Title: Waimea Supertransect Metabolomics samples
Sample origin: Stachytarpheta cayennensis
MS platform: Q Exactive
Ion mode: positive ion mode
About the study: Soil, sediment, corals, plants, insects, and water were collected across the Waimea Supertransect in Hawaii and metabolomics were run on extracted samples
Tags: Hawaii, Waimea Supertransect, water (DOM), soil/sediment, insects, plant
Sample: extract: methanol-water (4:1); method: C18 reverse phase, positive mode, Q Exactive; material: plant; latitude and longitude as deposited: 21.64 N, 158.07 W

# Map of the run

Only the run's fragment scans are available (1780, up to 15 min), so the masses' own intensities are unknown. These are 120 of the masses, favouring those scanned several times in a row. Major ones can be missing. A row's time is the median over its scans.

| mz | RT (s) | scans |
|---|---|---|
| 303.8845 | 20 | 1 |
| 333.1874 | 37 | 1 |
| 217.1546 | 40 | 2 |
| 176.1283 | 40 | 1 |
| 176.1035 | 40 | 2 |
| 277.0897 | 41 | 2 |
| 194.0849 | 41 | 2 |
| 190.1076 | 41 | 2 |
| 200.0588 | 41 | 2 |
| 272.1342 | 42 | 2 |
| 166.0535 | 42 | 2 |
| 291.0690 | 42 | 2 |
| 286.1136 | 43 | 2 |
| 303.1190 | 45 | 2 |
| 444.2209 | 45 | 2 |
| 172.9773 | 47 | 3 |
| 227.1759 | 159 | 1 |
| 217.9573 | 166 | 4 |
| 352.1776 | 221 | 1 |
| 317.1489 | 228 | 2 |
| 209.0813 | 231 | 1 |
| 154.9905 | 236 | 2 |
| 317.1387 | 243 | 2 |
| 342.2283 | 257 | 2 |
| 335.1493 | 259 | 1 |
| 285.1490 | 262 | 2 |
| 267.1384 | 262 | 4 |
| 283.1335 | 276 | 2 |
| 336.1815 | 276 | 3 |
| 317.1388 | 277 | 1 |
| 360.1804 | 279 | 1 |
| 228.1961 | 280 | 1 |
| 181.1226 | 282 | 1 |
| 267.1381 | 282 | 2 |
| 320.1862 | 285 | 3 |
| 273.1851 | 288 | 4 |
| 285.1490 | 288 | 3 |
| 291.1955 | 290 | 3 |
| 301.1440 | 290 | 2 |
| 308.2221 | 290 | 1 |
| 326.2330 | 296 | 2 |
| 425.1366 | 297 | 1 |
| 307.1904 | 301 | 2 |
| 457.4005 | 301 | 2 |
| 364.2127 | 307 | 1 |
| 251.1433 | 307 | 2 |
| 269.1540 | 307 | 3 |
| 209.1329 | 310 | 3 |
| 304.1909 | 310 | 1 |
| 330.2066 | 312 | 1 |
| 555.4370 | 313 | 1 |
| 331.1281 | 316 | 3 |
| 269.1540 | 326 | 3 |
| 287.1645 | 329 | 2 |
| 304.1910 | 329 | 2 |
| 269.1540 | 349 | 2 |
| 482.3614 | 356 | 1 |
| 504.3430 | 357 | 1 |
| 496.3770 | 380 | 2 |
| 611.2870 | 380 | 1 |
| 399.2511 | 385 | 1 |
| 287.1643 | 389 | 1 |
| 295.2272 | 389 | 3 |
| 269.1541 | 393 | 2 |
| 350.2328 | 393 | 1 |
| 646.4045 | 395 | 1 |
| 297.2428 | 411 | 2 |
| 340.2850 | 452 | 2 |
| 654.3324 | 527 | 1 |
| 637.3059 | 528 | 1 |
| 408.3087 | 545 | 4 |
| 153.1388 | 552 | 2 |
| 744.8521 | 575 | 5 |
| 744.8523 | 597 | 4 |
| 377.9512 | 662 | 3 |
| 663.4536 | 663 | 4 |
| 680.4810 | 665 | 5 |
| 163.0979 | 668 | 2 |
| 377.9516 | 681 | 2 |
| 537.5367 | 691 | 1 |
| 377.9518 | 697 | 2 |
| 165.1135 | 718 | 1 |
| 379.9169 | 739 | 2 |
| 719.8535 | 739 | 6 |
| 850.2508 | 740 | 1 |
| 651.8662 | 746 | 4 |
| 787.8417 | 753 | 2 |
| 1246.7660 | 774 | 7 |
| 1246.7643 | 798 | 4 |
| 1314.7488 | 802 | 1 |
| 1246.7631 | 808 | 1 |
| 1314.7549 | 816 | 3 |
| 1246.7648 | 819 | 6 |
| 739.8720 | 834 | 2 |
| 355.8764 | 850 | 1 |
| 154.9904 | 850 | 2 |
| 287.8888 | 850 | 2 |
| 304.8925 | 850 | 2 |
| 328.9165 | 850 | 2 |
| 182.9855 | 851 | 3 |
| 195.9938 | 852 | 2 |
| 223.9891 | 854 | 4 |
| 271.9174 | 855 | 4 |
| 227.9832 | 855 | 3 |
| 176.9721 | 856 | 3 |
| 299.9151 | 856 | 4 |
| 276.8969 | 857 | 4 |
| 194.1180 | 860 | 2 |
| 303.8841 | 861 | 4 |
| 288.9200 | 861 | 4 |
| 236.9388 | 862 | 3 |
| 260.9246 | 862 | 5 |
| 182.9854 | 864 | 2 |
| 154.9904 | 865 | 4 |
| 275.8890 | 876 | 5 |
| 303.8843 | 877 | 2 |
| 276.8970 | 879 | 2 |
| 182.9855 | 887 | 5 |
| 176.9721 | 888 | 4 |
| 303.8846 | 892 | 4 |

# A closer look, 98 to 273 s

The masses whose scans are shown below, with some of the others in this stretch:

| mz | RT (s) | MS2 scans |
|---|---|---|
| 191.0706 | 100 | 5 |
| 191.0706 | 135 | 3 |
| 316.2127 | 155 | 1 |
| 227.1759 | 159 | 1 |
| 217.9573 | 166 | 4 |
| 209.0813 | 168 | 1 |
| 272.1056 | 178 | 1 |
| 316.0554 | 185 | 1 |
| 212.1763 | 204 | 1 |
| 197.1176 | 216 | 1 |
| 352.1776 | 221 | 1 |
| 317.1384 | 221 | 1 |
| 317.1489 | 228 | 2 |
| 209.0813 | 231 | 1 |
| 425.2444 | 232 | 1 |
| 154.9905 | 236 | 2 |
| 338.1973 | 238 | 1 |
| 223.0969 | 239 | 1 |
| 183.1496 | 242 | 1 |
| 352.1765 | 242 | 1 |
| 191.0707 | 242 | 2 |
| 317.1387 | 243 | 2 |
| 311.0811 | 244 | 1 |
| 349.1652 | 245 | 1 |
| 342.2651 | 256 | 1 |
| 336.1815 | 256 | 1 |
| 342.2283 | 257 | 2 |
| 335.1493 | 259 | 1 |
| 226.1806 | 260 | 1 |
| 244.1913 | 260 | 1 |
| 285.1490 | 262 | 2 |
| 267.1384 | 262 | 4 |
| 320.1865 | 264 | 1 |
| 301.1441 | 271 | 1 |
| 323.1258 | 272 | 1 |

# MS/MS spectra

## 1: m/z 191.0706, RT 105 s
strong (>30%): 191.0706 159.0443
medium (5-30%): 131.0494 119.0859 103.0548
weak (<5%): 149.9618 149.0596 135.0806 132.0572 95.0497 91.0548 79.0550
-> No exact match. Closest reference: Sinapyl alcohol, COc1cc(C=CCO)cc(OC)c1O ([M+H-H2O]+ 193.0859), shifted by -2.0157 (-H2). 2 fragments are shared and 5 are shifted. That gives C11H11O3+. The link is tentative.
Peaks: 79.0550 C6H7+ | 91.0548 C7H7+ | 95.0497 C6H7O+ | 103.0548 C8H7+ | 119.0859 C9H11+ | 131.0494 C9H7O+ | 135.0806 C9H11O+ | 149.0596 C9H9O2+ | 159.0443 C10H7O2+ | 191.0706 C11H11O3+ precursor

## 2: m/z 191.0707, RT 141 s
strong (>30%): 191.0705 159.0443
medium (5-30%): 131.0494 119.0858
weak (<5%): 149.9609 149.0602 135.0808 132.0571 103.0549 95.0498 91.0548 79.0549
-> The ion is C11H11O3+. Confidence 1.00.
Peaks: 103.0549 C8H7+ | 119.0858 C9H11+ | 131.0494 C9H7O+ | 159.0443 C10H7O2+ | 191.0705 C11H11O3+ precursor

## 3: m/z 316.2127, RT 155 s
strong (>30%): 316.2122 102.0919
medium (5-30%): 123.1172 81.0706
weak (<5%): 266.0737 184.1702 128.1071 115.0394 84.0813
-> Likely formula C16H29NO5 ([M+H]+, ion C16H30NO5+). Confidence 0.91. Class: Fatty Acyls.
Peaks: 81.0706 C6H9+ | 102.0919 C5H12NO+ | 123.1172 C9H15+ | 128.1071 C7H14NO+ | 316.2122 C16H30NO5+ precursor
Structure candidates for C16H29NO5 [M+H]+, most likely first: COC(=O)CCC(=O)OCCN1C(C)(C)CC(O)CC1(C)C 0.11 | CC1(C)CC(OC(=O)CCCC(=O)O)CC(C)(C)N1CCO (in silico) 0.03 | COC(=O)CCC(=O)OC1CC(C)(C)N(CCO)C(C)(C)C1 (in silico) 0.03 | other 0.83

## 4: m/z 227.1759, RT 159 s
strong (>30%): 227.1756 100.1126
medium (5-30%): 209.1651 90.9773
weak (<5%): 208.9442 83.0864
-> The ion is C12H23N2O2+. Confidence 1.00.
Peaks: 83.0864 C6H11+ | 100.1126 C6H14N+ | 209.1651 C12H21N2O+ | 227.1756 C12H23N2O2+ precursor

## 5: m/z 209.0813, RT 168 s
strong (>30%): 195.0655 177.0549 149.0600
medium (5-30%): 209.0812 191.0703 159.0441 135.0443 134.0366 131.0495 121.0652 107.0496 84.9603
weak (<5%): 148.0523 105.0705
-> The ion is C11H13O4+. Confidence 1.00.
Peaks: 105.0705 C8H9+ | 107.0496 C7H7O+ | 121.0652 C8H9O+ | 131.0495 C9H7O+ | 135.0443 C8H7O2+ | 149.0600 C9H9O2+ | 159.0441 C10H7O2+ | 177.0549 C10H9O3+ | 191.0703 C11H11O3+ | 195.0655 C10H11O4+ | 209.0812 C11H13O4+ precursor

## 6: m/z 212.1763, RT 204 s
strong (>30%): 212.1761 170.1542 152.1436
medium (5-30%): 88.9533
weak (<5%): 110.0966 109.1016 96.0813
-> Likely formula C11H21N3O ([M+H]+, ion C11H22N3O+). Confidence 0.81.
Peaks: 152.1436 C10H18N+ | 170.1542 C10H20NO+ | 212.1761 C11H22N3O+ precursor

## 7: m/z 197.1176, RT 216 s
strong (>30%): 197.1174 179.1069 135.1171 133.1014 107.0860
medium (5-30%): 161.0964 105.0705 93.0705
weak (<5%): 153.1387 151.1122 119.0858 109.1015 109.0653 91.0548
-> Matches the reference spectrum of Loliolide. Formula C11H16O3, ion [M+H]+, structure CC1(C)CC(O)CC2(C)OC(=O)C=C12.
Peaks: 91.0548 C7H7+ | 93.0705 C7H9+ | 105.0705 C8H9+ | 107.0860 C8H11+ | 109.0653 C7H9O+ | 109.1015 C8H13+ | 119.0858 C9H11+ | 133.1014 C10H13+ | 135.1171 C10H15+ | 151.1122 C10H15O+ | 161.0964 C11H13O+ | 179.1069 C11H15O2+ | 197.1174 C11H17O3+ precursor

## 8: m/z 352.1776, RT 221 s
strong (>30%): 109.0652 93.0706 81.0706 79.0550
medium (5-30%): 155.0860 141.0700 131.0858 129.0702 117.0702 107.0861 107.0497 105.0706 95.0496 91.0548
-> No confident formula. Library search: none. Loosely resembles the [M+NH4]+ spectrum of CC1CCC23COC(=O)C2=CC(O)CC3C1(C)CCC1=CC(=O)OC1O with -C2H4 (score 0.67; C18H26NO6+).

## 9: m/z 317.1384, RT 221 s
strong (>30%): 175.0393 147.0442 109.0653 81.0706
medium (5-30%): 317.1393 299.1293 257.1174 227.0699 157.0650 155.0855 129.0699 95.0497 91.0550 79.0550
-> The ion is C18H21O5+. Confidence 1.00.
Peaks: 79.0550 C6H7+ | 81.0706 C6H9+ | 91.0550 C7H7+ | 95.0497 C6H7O+ | 109.0653 C7H9O+ | 129.0699 C10H9+ | 147.0442 C9H7O2+ | 155.0855 C12H11+ | 157.0650 C11H9O+ | 175.0393 C10H7O3+ | 257.1174 C16H17O3+ | 299.1293 C18H19O4+ | 317.1393 C18H21O5+ precursor

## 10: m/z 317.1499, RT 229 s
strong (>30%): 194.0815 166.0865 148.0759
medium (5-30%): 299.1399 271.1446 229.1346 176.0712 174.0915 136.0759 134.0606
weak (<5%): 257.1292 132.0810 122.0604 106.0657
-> Likely formula C17H20N2O4 ([M+H]+, ion C17H21N2O4+). Confidence 0.85.
Peaks: 106.0657 C7H8N+ | 132.0810 C9H10N+ | 134.0606 C8H8NO+ | 136.0759 C8H10NO+ | 148.0759 C9H10NO+ | 166.0865 C9H12NO2+ | 174.0915 C11H12NO+ | 176.0712 C10H10NO2+ | 194.0815 C10H12NO3+ | 229.1346 C14H17N2O+ | 257.1292 C15H17N2O2+ | 271.1446 C16H19N2O2+ | 299.1399 C17H19N2O3+
Structure candidates for C17H20N2O4 [M+H]+, most likely first: Cc1c(C=O)[nH]c(Cc2[nH]c(C=O)c(C)c2CCC(=O)O)c1C (in silico) 0.13 | Cc1c(C=O)[nH]c(Cc2[nH]c(C=O)c(CCC(=O)O)c2C)c1C (in silico) 0.03 | other 0.84

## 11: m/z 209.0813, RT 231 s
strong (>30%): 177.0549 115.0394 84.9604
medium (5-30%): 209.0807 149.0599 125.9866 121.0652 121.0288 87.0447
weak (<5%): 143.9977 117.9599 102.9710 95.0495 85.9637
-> Likely formula C11H12O4 ([M+H]+, ion C11H13O4+). Confidence 0.89.
Peaks: 87.0447 C4H7O2+ | 115.0394 C5H7O3+ | 121.0288 C7H5O2+ | 121.0652 C8H9O+ | 149.0599 C9H9O2+ | 177.0549 C10H9O3+ | 209.0807 C11H13O4+ precursor

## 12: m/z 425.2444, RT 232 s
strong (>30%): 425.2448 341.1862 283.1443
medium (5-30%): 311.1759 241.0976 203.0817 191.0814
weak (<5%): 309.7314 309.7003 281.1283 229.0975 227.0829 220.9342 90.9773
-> Likely formula C25H32N2O4 ([M+H]+, ion C25H33N2O4+). Confidence 0.94.
Peaks: 203.0817 C11H11N2O2+ | 229.0975 C13H13N2O2+ | 241.0976 C14H13N2O2+ | 283.1443 C17H19N2O2+ | 311.1759 C19H23N2O2+ | 341.1862 C20H25N2O3+ | 425.2448 C25H33N2O4+ precursor

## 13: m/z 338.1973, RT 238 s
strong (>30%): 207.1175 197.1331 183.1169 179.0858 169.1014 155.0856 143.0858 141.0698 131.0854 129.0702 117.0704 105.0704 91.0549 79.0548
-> Likely formula C18H24O5 ([M+NH4]+, ion C18H28NO5+). Confidence 0.95.
Peaks: 79.0548 C6H7+ | 91.0549 C7H7+ | 105.0704 C8H9+ | 117.0704 C9H9+ | 129.0702 C10H9+ | 131.0854 C10H11+ | 141.0698 C11H9+ | 143.0858 C11H11+ | 155.0856 C12H11+ | 169.1014 C13H13+ | 179.0858 C14H11+ | 183.1169 C14H15+ | 197.1331 C15H17+ | 207.1175 C16H15+

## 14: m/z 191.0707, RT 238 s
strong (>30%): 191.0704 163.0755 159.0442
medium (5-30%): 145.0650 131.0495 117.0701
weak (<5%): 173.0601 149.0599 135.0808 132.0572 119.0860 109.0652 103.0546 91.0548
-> The ion is C11H11O3+. Confidence 1.00.
Peaks: 91.0548 C7H7+ | 103.0546 C8H7+ | 109.0652 C7H9O+ | 117.0701 C9H9+ | 119.0860 C9H11+ | 131.0495 C9H7O+ | 135.0808 C9H11O+ | 145.0650 C10H9O+ | 149.0599 C9H9O2+ | 159.0442 C10H7O2+ | 163.0755 C10H11O2+ | 173.0601 C11H9O2+ | 191.0704 C11H11O3+ precursor

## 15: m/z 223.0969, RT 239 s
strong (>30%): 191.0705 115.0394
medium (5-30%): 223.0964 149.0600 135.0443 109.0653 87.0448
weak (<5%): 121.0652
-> Likely formula C12H14O4 ([M+H]+, ion C12H15O4+). Confidence 0.98.
Peaks: 87.0448 C4H7O2+ | 109.0653 C7H9O+ | 115.0394 C5H7O3+ | 121.0652 C8H9O+ | 135.0443 C8H7O2+ | 149.0600 C9H9O2+ | 191.0705 C11H11O3+ | 223.0964 C12H15O4+ precursor

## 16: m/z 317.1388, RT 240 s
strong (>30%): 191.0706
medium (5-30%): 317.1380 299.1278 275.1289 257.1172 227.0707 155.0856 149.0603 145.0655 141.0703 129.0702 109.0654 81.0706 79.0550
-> The ion is C18H21O5+. Confidence 0.99.
Peaks: 79.0550 C6H7+ | 81.0706 C6H9+ | 109.0654 C7H9O+ | 129.0702 C10H9+ | 141.0703 C11H9+ | 145.0655 C10H9O+ | 149.0603 C9H9O2+ | 155.0856 C12H11+ | 191.0706 C11H11O3+ | 227.0707 C14H11O3+ | 275.1289 C16H19O4+ | 317.1380 C18H21O5+ precursor

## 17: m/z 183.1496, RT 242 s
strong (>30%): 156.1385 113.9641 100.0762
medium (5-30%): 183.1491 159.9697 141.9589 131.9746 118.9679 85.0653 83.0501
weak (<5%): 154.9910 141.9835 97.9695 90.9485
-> Likely formula C10H18N2O ([M+H]+, ion C10H19N2O+). Confidence 0.93.
Peaks: 83.0501 C5H7O+ | 85.0653 C5H9O+ | 100.0762 C5H10NO+ | 156.1385 C9H18NO+ | 183.1491 C10H19N2O+ precursor

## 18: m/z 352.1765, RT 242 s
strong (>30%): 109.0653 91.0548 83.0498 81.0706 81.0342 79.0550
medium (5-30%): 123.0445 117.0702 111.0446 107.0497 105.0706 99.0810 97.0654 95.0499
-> Likely formula C18H22O6 ([M+NH4]+, ion C18H26NO6+). Confidence 0.75.
Peaks: 79.0550 C6H7+ | 81.0342 C5H5O+ | 81.0706 C6H9+ | 83.0498 C5H7O+ | 91.0548 C7H7+ | 95.0499 C6H7O+ | 97.0654 C6H9O+ | 99.0810 C6H11O+ | 105.0706 C8H9+ | 107.0497 C7H7O+ | 109.0653 C7H9O+ | 111.0446 C6H7O2+ | 117.0702 C9H9+ | 123.0445 C7H7O2+

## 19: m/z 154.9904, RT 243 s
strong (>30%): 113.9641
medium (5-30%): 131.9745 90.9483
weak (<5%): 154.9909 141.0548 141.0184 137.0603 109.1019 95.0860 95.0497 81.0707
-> Probably not a sample metabolite as such: iron adduct ion, FeC4H7N2O+. Confidence 0.86.

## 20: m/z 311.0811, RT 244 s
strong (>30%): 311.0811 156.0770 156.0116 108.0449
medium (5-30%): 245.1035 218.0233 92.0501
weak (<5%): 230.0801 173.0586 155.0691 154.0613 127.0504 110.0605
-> [M+H]+ of Sulfadimethoxine (C12H14N4O4S); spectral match. COc1cc(NS(=O)(=O)c2ccc(N)cc2)nc(OC)n1. Compound class: Benzenoids > Benzene and substituted derivatives.
Peaks: 92.0501 C6H6N+ | 108.0449 C6H6NO+ | 110.0605 C6H8NO+ | 127.0504 C5H7N2O2+ | 154.0613 C6H8N3O2+ | 156.0116 C6H6NO2S+ | 156.0770 C6H10N3O2+ | 218.0233 C6H8N3O4S+ | 245.1035 C12H13N4O2+ | 311.0811 C12H15N4O4S+ precursor

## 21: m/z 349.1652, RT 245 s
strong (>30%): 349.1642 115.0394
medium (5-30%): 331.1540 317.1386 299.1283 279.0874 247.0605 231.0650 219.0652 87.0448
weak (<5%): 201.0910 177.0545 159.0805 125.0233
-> The ion is C19H25O6+. Confidence 0.99.
Peaks: 87.0448 C4H7O2+ | 115.0394 C5H7O3+ | 125.0233 C6H5O3+ | 159.0805 C11H11O+ | 177.0545 C10H9O3+ | 201.0910 C13H13O2+ | 247.0605 C13H11O5+ | 279.0874 C14H15O6+ | 299.1283 C18H19O4+ | 317.1386 C18H21O5+ | 349.1642 C19H25O6+ precursor

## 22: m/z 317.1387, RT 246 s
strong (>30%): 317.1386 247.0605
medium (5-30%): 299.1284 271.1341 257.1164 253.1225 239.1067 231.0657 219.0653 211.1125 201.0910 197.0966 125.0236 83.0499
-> The ion is C18H21O5+. Confidence 0.99.
Peaks: 83.0499 C5H7O+ | 125.0236 C6H5O3+ | 197.0966 C14H13O+ | 201.0910 C13H13O2+ | 211.1125 C15H15O+ | 219.0653 C12H11O4+ | 231.0657 C13H11O4+ | 239.1067 C16H15O2+ | 247.0605 C13H11O5+ | 253.1225 C17H17O2+ | 271.1341 C17H19O3+ | 299.1284 C18H19O4+ | 317.1386 C18H21O5+ precursor

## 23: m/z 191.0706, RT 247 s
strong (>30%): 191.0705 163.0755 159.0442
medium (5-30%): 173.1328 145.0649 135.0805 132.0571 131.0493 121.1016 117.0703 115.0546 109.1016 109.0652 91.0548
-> The ion is C11H11O3+. Confidence 1.00.
Peaks: 91.0548 C7H7+ | 109.0652 C7H9O+ | 115.0546 C9H7+ | 117.0703 C9H9+ | 131.0493 C9H7O+ | 132.0571 C9H8O+• | 135.0805 C9H11O+ | 145.0649 C10H9O+ | 159.0442 C10H7O2+ | 163.0755 C10H11O2+ | 191.0705 C11H11O3+ precursor

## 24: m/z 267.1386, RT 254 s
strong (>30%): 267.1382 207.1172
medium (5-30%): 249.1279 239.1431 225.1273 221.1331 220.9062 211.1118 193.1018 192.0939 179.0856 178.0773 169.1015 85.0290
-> The ion is C18H19O2+. Confidence 1.00.
Peaks: 85.0290 C4H5O2+ | 169.1015 C13H13+ | 179.0856 C14H11+ | 192.0939 C15H12+• | 193.1018 C15H13+ | 207.1172 C16H15+ | 221.1331 C17H17+ | 239.1431 C17H19O+ | 249.1279 C18H17O+ | 267.1382 C18H19O2+ precursor

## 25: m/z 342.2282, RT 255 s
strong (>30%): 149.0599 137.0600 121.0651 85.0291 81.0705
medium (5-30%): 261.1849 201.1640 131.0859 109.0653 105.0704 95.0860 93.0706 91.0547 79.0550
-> Likely formula C18H28O5 ([M+NH4]+, ion C18H32NO5+). Confidence 0.83.
Peaks: 79.0550 C6H7+ | 81.0705 C6H9+ | 85.0291 C4H5O2+ | 91.0547 C7H7+ | 93.0706 C7H9+ | 95.0860 C7H11+ | 105.0704 C8H9+ | 109.0653 C7H9O+ | 121.0651 C8H9O+ | 131.0859 C10H11+ | 137.0600 C8H9O2+ | 149.0599 C9H9O2+ | 201.1640 C15H21+

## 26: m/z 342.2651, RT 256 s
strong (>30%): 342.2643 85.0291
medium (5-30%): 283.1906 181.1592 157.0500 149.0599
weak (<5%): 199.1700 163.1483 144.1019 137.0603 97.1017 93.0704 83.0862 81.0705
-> acylcarnitine; CAR 12:1; C19H35NO4; [M+H]+.
Peaks: 85.0291 C4H5O2+ | 149.0599 C9H9O2+ | 157.0500 C7H9O4+ | 181.1592 C12H21O+ | 283.1906 C16H27O4+ | 342.2643 C19H36NO4+ precursor

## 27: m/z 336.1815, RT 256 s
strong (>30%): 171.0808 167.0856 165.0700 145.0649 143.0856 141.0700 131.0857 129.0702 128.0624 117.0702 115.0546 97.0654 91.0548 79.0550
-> Likely formula C18H22O5 ([M+NH4]+, ion C18H26NO5+). Confidence 0.74.
Peaks: 79.0550 C6H7+ | 91.0548 C7H7+ | 97.0654 C6H9O+ | 115.0546 C9H7+ | 117.0702 C9H9+ | 128.0624 C10H8+• | 129.0702 C10H9+ | 131.0857 C10H11+ | 141.0700 C11H9+ | 143.0856 C11H11+ | 145.0649 C10H9O+ | 165.0700 C13H9+ | 167.0856 C13H11+ | 171.0808 C12H11O+

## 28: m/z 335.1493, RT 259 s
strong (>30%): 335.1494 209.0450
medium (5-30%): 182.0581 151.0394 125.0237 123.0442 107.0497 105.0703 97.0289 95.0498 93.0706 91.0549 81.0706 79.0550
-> Likely formula C18H22O6 ([M+H]+, ion C18H23O6+). Confidence 0.73.
Peaks: 79.0550 C6H7+ | 81.0706 C6H9+ | 91.0549 C7H7+ | 93.0706 C7H9+ | 95.0498 C6H7O+ | 97.0289 C5H5O2+ | 105.0703 C8H9+ | 107.0497 C7H7O+ | 123.0442 C7H7O2+ | 125.0237 C6H5O3+ | 151.0394 C8H7O3+ | 182.0581 C9H10O4+• | 209.0450 C10H9O5+ | 335.1494 C18H23O6+ precursor

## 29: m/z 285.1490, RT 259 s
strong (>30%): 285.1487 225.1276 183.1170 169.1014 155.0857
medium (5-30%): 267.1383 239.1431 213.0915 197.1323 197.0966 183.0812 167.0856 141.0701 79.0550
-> The ion is C18H21O3+. Confidence 1.00.
Peaks: 79.0550 C6H7+ | 141.0701 C11H9+ | 155.0857 C12H11+ | 167.0856 C13H11+ | 169.1014 C13H13+ | 183.0812 C13H11O+ | 183.1170 C14H15+ | 197.0966 C14H13O+ | 213.0915 C14H13O2+ | 225.1276 C16H17O+ | 239.1431 C17H19O+ | 267.1383 C18H19O2+ | 285.1487 C18H21O3+ precursor

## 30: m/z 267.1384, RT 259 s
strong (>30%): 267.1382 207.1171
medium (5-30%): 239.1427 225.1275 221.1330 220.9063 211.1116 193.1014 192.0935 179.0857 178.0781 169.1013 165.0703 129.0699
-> The ion is C18H19O2+. Confidence 1.00.
Peaks: 129.0699 C10H9+ | 165.0703 C13H9+ | 169.1013 C13H13+ | 178.0781 C14H10+• | 179.0857 C14H11+ | 192.0935 C15H12+• | 193.1014 C15H13+ | 207.1171 C16H15+ | 221.1330 C17H17+ | 225.1275 C16H17O+ | 267.1382 C18H19O2+ precursor

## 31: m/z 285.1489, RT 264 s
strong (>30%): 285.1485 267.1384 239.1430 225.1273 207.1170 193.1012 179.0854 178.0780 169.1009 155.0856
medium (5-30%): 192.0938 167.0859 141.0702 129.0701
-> The ion is C18H21O3+. Confidence 0.99.
Peaks: 129.0701 C10H9+ | 141.0702 C11H9+ | 155.0856 C12H11+ | 167.0859 C13H11+ | 178.0780 C14H10+• | 179.0854 C14H11+ | 192.0938 C15H12+• | 193.1012 C15H13+ | 207.1170 C16H15+ | 267.1384 C18H19O2+ | 285.1485 C18H21O3+ precursor

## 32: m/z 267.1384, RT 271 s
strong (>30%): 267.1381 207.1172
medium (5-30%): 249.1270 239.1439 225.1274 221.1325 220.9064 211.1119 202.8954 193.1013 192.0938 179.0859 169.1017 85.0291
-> The ion is C18H19O2+. Confidence 1.00.
Peaks: 85.0291 C4H5O2+ | 169.1017 C13H13+ | 179.0859 C14H11+ | 192.0938 C15H12+• | 193.1013 C15H13+ | 207.1172 C16H15+ | 211.1119 C15H15O+ | 239.1439 C17H19O+ | 267.1381 C18H19O2+ precursor

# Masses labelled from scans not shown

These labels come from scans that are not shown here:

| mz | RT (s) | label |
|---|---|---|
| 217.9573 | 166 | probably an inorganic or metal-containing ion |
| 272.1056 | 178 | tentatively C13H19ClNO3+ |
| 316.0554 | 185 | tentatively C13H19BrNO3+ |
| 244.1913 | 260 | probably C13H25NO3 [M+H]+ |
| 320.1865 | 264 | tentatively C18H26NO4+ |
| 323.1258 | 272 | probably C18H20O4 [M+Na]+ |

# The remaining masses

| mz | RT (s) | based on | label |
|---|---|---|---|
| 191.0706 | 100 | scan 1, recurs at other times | C11H11O3+ (perhaps background, or a peak's tail) |
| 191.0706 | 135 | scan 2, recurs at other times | C11H11O3+ (perhaps background, or a peak's tail) |
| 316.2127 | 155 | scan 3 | probably C16H29NO5 [M+H]+ |
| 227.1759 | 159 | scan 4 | C12H23N2O2+ |
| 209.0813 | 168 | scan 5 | C11H13O4+ |
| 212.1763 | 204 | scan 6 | probably C11H21N3O [M+H]+ |
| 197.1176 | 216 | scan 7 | putatively Loliolide, C11H16O3 [M+H]+ |
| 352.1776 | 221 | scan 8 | unlabelled |
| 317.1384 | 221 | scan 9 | C18H21O5+ |
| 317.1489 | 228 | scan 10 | probably C17H20N2O4 [M+H]+ |
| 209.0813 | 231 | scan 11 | probably C11H12O4 [M+H]+ |
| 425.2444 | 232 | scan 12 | probably C25H32N2O4 [M+H]+ |
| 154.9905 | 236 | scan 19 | probably an iron adduct ion |
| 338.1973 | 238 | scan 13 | probably C18H24O5 [M+NH4]+ |
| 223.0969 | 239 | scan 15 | probably C12H14O4 [M+H]+ |
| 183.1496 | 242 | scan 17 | probably C10H18N2O [M+H]+ |
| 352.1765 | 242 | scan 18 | probably C18H22O6 [M+NH4]+ |
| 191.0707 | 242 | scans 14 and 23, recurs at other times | C11H11O3+ (perhaps background, or a peak's tail) |
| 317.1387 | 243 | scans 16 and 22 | C18H21O5+ |
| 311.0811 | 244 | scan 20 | putatively Sulfadimethoxine, C12H14N4O4S [M+H]+, often an added standard |
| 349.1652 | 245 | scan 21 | C19H25O6+ |
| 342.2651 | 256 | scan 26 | CAR 12:1, C19H35NO4 [M+H]+ |
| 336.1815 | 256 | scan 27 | probably C18H22O5 [M+NH4]+ |
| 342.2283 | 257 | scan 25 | probably C18H28O5 [M+NH4]+ |
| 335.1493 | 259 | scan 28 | probably C18H22O6 [M+H]+ |
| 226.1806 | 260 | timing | probably [M+H-H2O]+ of the molecule that gives 244.1913 (C13H25NO3) |
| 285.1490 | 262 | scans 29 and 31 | C18H21O3+ |
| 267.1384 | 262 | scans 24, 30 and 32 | C18H19O2+ |
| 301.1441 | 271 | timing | probably [M+H]+ of the molecule that gives 323.1258 (C18H20O4) |

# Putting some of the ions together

- At 260 s, 2 masses probably come from one molecule, C13H25NO3: 244.1913 [M+H]+ and 226.1806 [M+H-H2O]+.
- At 272 s, 2 masses probably come from one molecule, C18H20O4: 323.1258 [M+Na]+ and 301.1441 [M+H]+.